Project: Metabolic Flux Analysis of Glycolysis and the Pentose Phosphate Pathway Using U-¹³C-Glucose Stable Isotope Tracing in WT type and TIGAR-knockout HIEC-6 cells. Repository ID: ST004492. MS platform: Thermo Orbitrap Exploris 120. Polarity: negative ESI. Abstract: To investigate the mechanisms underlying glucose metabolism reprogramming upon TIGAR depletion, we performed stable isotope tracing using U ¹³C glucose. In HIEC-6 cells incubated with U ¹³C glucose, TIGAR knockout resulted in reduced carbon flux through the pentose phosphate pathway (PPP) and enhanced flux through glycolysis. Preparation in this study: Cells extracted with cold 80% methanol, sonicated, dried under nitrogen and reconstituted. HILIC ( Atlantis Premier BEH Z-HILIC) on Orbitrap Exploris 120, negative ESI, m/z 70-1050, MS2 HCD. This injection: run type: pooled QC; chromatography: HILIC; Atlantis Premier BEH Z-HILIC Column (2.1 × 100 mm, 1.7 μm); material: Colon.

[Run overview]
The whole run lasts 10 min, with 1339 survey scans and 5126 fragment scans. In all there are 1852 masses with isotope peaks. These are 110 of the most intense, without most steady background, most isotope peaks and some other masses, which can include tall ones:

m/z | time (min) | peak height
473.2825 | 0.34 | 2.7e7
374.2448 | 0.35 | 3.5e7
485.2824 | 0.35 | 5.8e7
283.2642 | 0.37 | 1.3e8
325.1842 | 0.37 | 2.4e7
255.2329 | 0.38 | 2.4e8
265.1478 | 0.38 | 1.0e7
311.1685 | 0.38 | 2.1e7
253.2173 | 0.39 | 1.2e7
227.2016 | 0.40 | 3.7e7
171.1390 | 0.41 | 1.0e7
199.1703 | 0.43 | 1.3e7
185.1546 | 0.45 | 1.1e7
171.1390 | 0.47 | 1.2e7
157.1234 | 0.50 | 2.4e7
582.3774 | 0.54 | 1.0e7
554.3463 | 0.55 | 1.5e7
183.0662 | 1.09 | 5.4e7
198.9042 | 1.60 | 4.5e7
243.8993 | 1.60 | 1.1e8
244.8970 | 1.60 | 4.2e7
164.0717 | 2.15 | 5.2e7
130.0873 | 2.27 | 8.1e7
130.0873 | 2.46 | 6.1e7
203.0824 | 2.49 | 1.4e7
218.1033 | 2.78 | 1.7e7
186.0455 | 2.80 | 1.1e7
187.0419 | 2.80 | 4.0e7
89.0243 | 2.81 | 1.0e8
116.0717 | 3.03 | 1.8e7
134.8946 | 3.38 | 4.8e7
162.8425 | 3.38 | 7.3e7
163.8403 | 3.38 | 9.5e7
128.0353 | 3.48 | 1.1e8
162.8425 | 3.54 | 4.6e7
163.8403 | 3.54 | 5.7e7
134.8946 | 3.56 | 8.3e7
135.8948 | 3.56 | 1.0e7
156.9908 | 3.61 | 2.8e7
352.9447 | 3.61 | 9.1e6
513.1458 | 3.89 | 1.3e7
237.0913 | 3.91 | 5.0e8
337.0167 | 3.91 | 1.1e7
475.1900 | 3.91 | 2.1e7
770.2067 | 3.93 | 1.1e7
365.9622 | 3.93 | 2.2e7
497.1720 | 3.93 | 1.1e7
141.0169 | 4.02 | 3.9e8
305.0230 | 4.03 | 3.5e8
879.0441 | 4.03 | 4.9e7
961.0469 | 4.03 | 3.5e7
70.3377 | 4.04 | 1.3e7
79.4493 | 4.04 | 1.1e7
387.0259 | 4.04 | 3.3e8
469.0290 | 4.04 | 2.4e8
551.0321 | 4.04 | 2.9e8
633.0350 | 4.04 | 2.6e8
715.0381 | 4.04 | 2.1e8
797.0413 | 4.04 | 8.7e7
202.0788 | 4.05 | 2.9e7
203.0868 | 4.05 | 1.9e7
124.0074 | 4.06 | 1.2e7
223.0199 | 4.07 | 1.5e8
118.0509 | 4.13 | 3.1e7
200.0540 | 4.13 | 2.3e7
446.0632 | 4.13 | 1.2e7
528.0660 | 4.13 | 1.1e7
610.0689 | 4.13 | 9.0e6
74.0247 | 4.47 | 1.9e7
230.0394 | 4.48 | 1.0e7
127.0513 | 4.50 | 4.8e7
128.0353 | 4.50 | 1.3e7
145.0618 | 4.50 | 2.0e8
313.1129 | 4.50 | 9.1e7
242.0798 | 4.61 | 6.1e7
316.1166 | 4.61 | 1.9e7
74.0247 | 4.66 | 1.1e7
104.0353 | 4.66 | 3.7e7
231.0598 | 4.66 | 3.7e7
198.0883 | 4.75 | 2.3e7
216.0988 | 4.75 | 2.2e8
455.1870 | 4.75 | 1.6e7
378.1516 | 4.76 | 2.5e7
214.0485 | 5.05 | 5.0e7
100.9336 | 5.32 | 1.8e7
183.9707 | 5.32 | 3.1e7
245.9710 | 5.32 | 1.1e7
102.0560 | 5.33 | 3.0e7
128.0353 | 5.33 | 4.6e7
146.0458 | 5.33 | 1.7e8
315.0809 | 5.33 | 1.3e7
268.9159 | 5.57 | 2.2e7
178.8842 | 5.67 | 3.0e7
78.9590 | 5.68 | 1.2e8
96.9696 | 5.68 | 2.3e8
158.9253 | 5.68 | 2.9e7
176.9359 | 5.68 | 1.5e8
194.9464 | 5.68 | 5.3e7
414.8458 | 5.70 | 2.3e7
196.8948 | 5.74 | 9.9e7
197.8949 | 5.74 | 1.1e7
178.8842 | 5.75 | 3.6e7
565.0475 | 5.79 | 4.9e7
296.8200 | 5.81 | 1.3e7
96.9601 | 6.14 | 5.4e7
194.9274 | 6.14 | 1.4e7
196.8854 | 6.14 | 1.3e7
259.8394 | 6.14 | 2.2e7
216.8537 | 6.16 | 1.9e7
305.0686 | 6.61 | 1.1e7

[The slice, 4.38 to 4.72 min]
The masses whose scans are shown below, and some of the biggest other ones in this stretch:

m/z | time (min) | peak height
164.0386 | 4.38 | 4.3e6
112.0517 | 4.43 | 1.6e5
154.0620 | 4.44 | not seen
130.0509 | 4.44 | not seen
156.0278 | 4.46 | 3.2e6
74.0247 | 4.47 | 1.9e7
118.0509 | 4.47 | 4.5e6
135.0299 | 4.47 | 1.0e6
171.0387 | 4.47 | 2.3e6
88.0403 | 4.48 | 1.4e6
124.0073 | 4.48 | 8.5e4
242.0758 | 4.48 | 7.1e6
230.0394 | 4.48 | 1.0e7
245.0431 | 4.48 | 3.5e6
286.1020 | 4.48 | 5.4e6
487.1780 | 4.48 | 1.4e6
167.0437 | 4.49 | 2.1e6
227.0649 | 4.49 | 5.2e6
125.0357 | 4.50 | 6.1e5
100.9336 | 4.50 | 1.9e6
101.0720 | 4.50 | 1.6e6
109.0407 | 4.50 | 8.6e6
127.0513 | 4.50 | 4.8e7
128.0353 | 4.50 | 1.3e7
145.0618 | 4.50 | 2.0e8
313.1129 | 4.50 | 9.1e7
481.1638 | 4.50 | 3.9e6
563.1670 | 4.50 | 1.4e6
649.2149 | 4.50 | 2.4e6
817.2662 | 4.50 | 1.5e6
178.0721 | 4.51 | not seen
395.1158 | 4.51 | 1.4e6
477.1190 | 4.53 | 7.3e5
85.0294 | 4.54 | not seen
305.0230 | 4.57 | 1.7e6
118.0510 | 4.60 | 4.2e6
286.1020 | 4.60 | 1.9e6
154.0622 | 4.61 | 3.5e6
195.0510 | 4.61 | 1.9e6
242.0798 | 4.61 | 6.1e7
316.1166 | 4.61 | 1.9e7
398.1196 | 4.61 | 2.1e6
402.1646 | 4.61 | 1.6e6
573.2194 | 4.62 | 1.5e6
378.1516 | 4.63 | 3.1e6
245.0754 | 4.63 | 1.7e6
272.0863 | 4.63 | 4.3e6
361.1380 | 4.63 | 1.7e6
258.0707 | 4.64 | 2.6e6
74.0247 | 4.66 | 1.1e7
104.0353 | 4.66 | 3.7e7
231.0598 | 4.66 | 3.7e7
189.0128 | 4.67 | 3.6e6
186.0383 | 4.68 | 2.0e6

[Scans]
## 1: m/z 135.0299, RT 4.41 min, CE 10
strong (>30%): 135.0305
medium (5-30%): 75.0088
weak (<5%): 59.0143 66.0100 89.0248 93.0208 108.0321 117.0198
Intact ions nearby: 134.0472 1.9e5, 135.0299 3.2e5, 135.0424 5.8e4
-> The ion is C4H7O5-.
Peaks:
- 59.0143 = C2H3O2- loss of C2H4O3
- 75.0088 = C2H3O3- loss of C2H4O2
- 89.0248 = C3H5O3- loss of CH2O2
- 117.0198 = C4H5O4- loss of H2O
- 135.0305 = C4H7O5- precursor

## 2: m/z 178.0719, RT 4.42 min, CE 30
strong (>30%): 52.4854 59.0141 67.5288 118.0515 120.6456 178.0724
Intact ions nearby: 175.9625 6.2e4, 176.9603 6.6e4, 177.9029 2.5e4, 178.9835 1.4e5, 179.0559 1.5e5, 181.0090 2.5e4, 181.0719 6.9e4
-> The ion is C6H12NO5-.
Peaks:
- 59.0141 = C2H3O2-
- 118.0515 = C4H8NO3- loss of C2H4O2
- 178.0724 = C6H12NO5- precursor

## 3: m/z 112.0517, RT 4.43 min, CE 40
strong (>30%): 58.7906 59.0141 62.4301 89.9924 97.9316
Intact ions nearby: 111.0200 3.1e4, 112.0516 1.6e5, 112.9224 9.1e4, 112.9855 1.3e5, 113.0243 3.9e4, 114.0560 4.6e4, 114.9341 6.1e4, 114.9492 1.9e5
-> Tentative composition C4H6N3O-. Some main peaks are unassigned, so the spectrum may be mixed.

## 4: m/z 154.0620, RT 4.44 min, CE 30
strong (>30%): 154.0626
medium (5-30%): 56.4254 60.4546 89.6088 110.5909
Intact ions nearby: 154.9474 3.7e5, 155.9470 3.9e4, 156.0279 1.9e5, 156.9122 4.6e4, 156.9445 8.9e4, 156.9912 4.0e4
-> The ion is C6H8N3O2-. A better scan would help confirm this.

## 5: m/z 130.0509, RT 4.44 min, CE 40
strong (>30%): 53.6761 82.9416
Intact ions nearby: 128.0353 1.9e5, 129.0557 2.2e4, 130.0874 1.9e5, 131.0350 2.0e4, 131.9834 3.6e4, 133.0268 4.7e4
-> Tentative composition C5H8NO3-. This ion alone may not settle the call.

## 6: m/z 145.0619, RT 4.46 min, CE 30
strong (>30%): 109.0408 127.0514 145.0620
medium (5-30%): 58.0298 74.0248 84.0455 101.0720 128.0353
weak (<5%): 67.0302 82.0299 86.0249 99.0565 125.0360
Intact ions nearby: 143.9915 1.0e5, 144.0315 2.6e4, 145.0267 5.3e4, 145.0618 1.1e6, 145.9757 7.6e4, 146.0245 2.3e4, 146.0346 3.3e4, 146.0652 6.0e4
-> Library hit: Glutamine; C5H10N2O3; [M-H]-; NC(=O)CCC(N)C(=O)O. The isomer Ala-gly (CC(N)C(=O)NCC(=O)O) fits about as well.
Peaks:
- 74.0248 = C2H4NO2- loss of C3H5NO
- 84.0455 = C4H6NO- loss of CH3NO2
- 101.0720 = C4H9N2O- loss of CO2
- 109.0408 = C5H5N2O- loss of 2 H2O
- 127.0514 = C5H7N2O2- loss of H2O
- 128.0353 = C5H6NO3- loss of NH3
- 145.0620 = C5H9N2O3- precursor

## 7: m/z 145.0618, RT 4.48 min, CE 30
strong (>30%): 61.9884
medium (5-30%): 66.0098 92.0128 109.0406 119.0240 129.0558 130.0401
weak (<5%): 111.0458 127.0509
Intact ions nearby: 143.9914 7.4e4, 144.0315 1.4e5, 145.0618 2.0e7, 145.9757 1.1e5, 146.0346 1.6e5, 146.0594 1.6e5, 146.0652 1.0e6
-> The ion is C5H9N2O3-.
Peaks:
- 109.0406 = C5H5N2O- loss of 2 H2O
- 127.0509 = C5H7N2O2- loss of H2O

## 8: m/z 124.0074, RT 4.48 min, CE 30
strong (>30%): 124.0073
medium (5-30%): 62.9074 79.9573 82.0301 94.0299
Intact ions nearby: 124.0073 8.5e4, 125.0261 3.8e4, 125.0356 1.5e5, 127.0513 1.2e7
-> Ion C2H6NO3S-, likely [M-H]- of C2H7NO3S; structure open.
Ranked candidates for C2H7NO3S [M-H]-:
- Taurine, NCCS(=O)(=O)O (48%)
- N-hydroxyethanesulfonimidic acid, CCS(=O)(O)=NO (4%)
- dimethylsulfamic acid, CN(C)S(=O)(=O)O (4%)
- other (44%)

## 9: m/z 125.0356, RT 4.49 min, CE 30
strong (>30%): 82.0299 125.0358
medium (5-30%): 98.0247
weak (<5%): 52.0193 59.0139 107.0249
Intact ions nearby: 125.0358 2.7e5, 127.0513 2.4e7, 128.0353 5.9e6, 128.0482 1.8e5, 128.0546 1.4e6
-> Ion C5H5N2O2-, likely [M-H]- of C5H6N2O2; structure open.
Peaks:
- 52.0193 = C3H2N- loss of C2H3NO2
- 59.0139 = C2H3O2- loss of C3H2N2
- 82.0299 = C4H4NO- loss of HNCO
- 98.0247 = C4H4NO2- loss of HCN
- 107.0249 = C5H3N2O- loss of H2O
- 125.0358 = C5H5N2O2- precursor
Ranked candidates for C5H6N2O2 [M-H]-:
- Thymine, Cc1cnc(O)nc1O (14%)
- 4-ethenyl-5-hydroxy-1,3-dihydroimidazol-2-one, C=Cc1[nH]c(=O)[nH]c1O (6%)
- 3-isocyanato-2-methylprop-2-enamide, CC(=CN=C=O)C(N)=O (4%)
- other (76%)

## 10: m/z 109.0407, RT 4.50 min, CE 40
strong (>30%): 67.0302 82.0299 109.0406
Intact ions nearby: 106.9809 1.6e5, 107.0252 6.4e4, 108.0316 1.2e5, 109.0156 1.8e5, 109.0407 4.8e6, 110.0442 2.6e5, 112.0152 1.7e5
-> Comes out with scan 6, whose fragments include this mass, so it may be a piece formed before the scan. Without that clue: Ion C5H5N2O-, likely [M-H]- of C5H6N2O; structure open.
Peaks:
- 67.0302 = C3H3N2- loss of C2H2O
- 82.0299 = C4H4NO- loss of HCN
- 109.0406 = C5H5N2O- precursor
Ranked candidates for C5H6N2O [M-H]-:
- N-[(Z)-2-cyanoethenyl]acetamide, CC(=O)NC=CC#N (50%)
- N-(1-cyanoethenyl)acetamide, C=C(C#N)NC(C)=O (12%)
- 1-Acetylimidazole, CC(=O)n1ccnc1 (4%)
- other (34%)

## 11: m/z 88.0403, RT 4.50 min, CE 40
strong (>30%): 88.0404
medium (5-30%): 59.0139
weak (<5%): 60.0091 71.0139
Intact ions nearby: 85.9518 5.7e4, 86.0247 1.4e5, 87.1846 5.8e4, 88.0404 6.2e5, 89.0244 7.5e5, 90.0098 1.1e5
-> The ion is C3H6NO2-. May be an in-source fragment.
Peaks:
- 59.0139 = C2H3O2- loss of CH3N
- 60.0091 = CH2NO2- loss of C2H4
- 71.0139 = C3H3O2- loss of NH3
- 88.0404 = C3H6NO2- precursor

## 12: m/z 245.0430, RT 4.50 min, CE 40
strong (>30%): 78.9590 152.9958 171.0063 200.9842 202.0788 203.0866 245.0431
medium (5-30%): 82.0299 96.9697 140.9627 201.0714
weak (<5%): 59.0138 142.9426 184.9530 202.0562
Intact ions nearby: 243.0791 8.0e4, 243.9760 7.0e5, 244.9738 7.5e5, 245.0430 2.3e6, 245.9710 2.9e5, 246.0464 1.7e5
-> The ion is C6H14O8P-.
Peaks:
- 78.9590 = O3P-
- 96.9697 = H2O4P-
- 152.9958 = C3H6O5P- loss of C3H8O3
- 171.0063 = C3H8O6P- loss of C3H6O2
- 245.0431 = C6H14O8P- precursor

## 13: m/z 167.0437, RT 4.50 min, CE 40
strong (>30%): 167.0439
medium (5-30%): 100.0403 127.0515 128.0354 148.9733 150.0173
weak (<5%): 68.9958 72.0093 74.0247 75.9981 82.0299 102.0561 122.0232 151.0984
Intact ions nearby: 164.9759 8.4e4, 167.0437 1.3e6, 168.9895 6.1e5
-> Appears at about the same time as scan 6, and the two masses fit one molecule, C5H10N2O3, as [M-H]- there and [M+Na-2H]- here. That would make the ion C5H8N2NaO3-.
Peaks:
- 68.9958 = CH2NaO2- loss of C4H6N2O
- 72.0093 = C2H2NO2- loss of C3H6NNaO
- 74.0247 = C2H4NO2- loss of C3H4NNaO
- 82.0299 = C4H4NO- loss of CH4NNaO2
- 100.0403 = C4H6NO2- loss of CH2NNaO
- 102.0561 = C4H8NO2- loss of CNNaO
- 122.0232 = C4H5NNaO2- loss of CH3NO
- 127.0515 = C5H7N2O2- loss of HNaO
- 128.0354 = C5H6NO3- loss of H2NNa
- 150.0173 = C5H5NNaO3- loss of NH3
- 167.0439 = C5H8N2NaO3- precursor

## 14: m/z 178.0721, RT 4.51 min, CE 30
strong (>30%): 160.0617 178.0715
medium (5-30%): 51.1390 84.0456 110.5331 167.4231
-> The ion is C6H12NO5-. A better scan would help confirm this.

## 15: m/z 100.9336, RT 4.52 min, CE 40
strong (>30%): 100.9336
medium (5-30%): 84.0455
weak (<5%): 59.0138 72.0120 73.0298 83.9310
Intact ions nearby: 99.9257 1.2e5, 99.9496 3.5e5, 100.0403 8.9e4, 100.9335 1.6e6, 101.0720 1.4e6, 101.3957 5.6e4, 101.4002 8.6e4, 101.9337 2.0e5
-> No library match. No formula scored well. The spectrum may be mixed.

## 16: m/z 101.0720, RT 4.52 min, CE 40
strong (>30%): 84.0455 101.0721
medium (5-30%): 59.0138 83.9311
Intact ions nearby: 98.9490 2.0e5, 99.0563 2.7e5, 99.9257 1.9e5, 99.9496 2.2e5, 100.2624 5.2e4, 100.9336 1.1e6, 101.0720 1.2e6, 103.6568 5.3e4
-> Elutes with scan 6, whose fragments include this mass, so it may be a piece formed before the scan. Without that clue: Ion C4H9N2O-, likely [M-H]- of C4H10N2O; structure open.
Peaks:
- 84.0455 = C4H6NO- loss of NH3
- 101.0721 = C4H9N2O- precursor

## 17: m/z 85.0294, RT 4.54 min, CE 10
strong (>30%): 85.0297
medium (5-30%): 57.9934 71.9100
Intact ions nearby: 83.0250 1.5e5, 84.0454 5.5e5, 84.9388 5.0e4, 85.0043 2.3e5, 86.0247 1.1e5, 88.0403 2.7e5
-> The ion is C4H5O2-. A better scan would help confirm this.

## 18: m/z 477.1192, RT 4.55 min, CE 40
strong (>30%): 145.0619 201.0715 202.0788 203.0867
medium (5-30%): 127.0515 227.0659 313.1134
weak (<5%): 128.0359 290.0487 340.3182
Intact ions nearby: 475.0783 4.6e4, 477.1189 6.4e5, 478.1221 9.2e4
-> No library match. No formula scored well. Low-mass fragments fit 145.0619 C5H9N2O3-, 127.0515 C5H7N2O2-.

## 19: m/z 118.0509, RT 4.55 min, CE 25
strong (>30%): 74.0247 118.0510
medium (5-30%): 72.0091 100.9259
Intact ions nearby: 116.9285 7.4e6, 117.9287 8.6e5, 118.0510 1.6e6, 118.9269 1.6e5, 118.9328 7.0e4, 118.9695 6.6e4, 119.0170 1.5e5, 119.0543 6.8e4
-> Best structure, with high confidence: threonine, CC(O)C(N)C(=O)O (C4H9NO3, [M-H]-).
Peaks:
- 72.0091 = C2H2NO2- loss of C2H6O
- 74.0247 = C2H4NO2- glycinate
- 118.0510 = C4H8NO3- precursor
Ranked candidates for C4H9NO3 [M-H]-:
- threonine, CC(O)C(N)C(=O)O (92%)
- other (8%)

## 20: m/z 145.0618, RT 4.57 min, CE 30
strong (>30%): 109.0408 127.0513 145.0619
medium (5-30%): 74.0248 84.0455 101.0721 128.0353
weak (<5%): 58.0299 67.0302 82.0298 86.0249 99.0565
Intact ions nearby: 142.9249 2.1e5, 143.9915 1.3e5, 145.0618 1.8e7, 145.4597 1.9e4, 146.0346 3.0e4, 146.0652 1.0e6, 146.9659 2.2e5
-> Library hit: Glutamine; C5H10N2O3; [M-H]-; O=C(O)C(N)CCC(N)=O. Could also be Ala-gly (CC(N)C(=O)NCC(=O)O).
Peaks:
- 74.0248 = C2H4NO2- loss of C3H5NO
- 84.0455 = C4H6NO- loss of CH3NO2
- 101.0721 = C4H9N2O- loss of CO2
- 109.0408 = C5H5N2O- loss of 2 H2O
- 127.0513 = C5H7N2O2- loss of H2O
- 128.0353 = C5H6NO3- loss of NH3
- 145.0619 = C5H9N2O3- precursor

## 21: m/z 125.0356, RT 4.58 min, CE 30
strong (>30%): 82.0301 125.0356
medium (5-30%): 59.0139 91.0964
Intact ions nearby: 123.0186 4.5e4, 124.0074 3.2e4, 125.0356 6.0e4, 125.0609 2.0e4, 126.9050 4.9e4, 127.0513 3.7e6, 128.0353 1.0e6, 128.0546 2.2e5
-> Ion C5H5N2O2-, likely [M-H]- of C5H6N2O2; structure open.
Peaks:
- 59.0139 = C2H3O2- loss of C3H2N2
- 82.0301 = C4H4NO- loss of HNCO
- 125.0356 = C5H5N2O2- precursor

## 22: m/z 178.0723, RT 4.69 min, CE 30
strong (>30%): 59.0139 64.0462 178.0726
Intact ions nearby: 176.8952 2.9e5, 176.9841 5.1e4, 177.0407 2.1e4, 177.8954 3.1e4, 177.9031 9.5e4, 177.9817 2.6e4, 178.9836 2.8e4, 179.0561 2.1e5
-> The ion is C6H12NO5-. A better scan would help confirm this.
Peaks:
- 59.0139 = C2H3O2-
- 178.0726 = C6H12NO5- precursor
Ranked candidates for C6H13NO5 [M-H]-:
- Tricine, O=C(O)CNC(CO)(CO)CO (42%)
- 2-(2,3,4-trihydroxybutylamino)acetic acid, O=C(O)CNCC(O)C(O)CO (10%)
- O=C(O)C[N+]([O-])(CCO)CCO (in silico) (3%)
- other (45%)

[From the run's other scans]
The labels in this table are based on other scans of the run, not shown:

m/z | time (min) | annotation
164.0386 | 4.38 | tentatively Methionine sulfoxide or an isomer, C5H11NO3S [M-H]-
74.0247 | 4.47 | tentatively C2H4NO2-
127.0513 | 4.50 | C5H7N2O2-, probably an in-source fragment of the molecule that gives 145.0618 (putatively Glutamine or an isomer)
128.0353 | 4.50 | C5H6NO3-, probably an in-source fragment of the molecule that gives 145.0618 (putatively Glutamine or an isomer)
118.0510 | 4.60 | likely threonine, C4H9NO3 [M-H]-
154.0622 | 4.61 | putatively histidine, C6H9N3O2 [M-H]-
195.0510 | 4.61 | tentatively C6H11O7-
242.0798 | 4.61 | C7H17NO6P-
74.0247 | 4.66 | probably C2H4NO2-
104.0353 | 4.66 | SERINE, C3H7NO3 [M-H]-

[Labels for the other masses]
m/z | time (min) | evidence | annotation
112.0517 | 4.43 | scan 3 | tentatively C4H6N3O- (the spectrum may be mixed)
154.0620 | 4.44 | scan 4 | probably C6H8N3O2- (not in the survey scan, so doubtful)
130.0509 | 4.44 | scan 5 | tentatively C5H8NO3- (not in the survey scan, so doubtful)
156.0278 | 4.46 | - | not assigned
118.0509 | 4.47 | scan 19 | threonine, C4H9NO3 [M-H]-
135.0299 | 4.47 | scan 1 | C4H7O5-
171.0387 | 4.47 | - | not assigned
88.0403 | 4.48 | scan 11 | C3H6NO2-
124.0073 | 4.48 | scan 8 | probably C2H7NO3S [M-H]-
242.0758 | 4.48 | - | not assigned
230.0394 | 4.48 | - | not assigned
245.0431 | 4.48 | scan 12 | C6H14O8P-
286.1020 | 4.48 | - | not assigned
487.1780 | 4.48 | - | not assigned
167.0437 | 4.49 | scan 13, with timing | probably [M+Na-2H]- of the molecule that gives 145.0618 (putatively Glutamine or an isomer)
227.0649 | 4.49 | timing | probably [M-H+CH3COONa]- of the molecule that gives 145.0618 (putatively Glutamine or an isomer)
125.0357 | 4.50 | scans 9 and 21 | probably C5H6N2O2 [M-H]-
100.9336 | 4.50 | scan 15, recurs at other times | not assigned (perhaps background, or a peak's tail)
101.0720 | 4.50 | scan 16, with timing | C4H9N2O-, probably an in-source fragment of the molecule that gives 145.0618 (putatively Glutamine or an isomer)
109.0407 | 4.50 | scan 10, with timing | C5H5N2O-, probably an in-source fragment of the molecule that gives 145.0618 (putatively Glutamine or an isomer)
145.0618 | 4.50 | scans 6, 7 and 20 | putatively Glutamine or an isomer, C5H10N2O3 [M-H]-
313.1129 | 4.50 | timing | probably [2M+Na-2H]- of the molecule that gives 145.0618 (putatively Glutamine or an isomer)
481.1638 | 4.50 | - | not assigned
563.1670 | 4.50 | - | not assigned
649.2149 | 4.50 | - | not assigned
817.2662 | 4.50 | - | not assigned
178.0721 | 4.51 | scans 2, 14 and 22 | C6H12NO5- (not in the survey scan, so doubtful)
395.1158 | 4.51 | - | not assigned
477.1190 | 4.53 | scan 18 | not assigned
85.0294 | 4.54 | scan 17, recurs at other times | probably C4H5O2- (not in the survey scan, so doubtful) (perhaps background, or a peak's tail)
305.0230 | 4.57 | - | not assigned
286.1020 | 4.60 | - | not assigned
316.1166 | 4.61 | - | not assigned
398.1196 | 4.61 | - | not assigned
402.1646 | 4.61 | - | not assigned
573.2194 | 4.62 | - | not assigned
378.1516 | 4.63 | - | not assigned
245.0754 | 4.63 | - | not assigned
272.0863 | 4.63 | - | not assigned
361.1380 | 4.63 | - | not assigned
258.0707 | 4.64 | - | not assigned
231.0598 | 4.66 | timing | probably [2M+Na-2H]- of the molecule that gives 104.0353 (SERINE)
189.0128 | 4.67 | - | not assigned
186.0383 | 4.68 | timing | probably [M-H+CH3COONa]- of the molecule that gives 104.0353 (SERINE)

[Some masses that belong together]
- At 4.50 min, 8 masses probably come from one molecule, putatively Glutamine or an isomer (C5H10N2O3): 145.0618 [M-H]-, 167.0437 [M+Na-2H]-, 227.0649 [M-H+CH3COONa]-, 313.1129 [2M+Na-2H]-, 101.0720 fragment, 109.0407 fragment, 127.0513 fragment and 128.0353 fragment.
- At 4.66 min, 3 masses probably come from one molecule, SERINE (C3H7NO3): 104.0353 [M-H]-, 186.0383 [M-H+CH3COONa]- and 231.0598 [2M+Na-2H]-.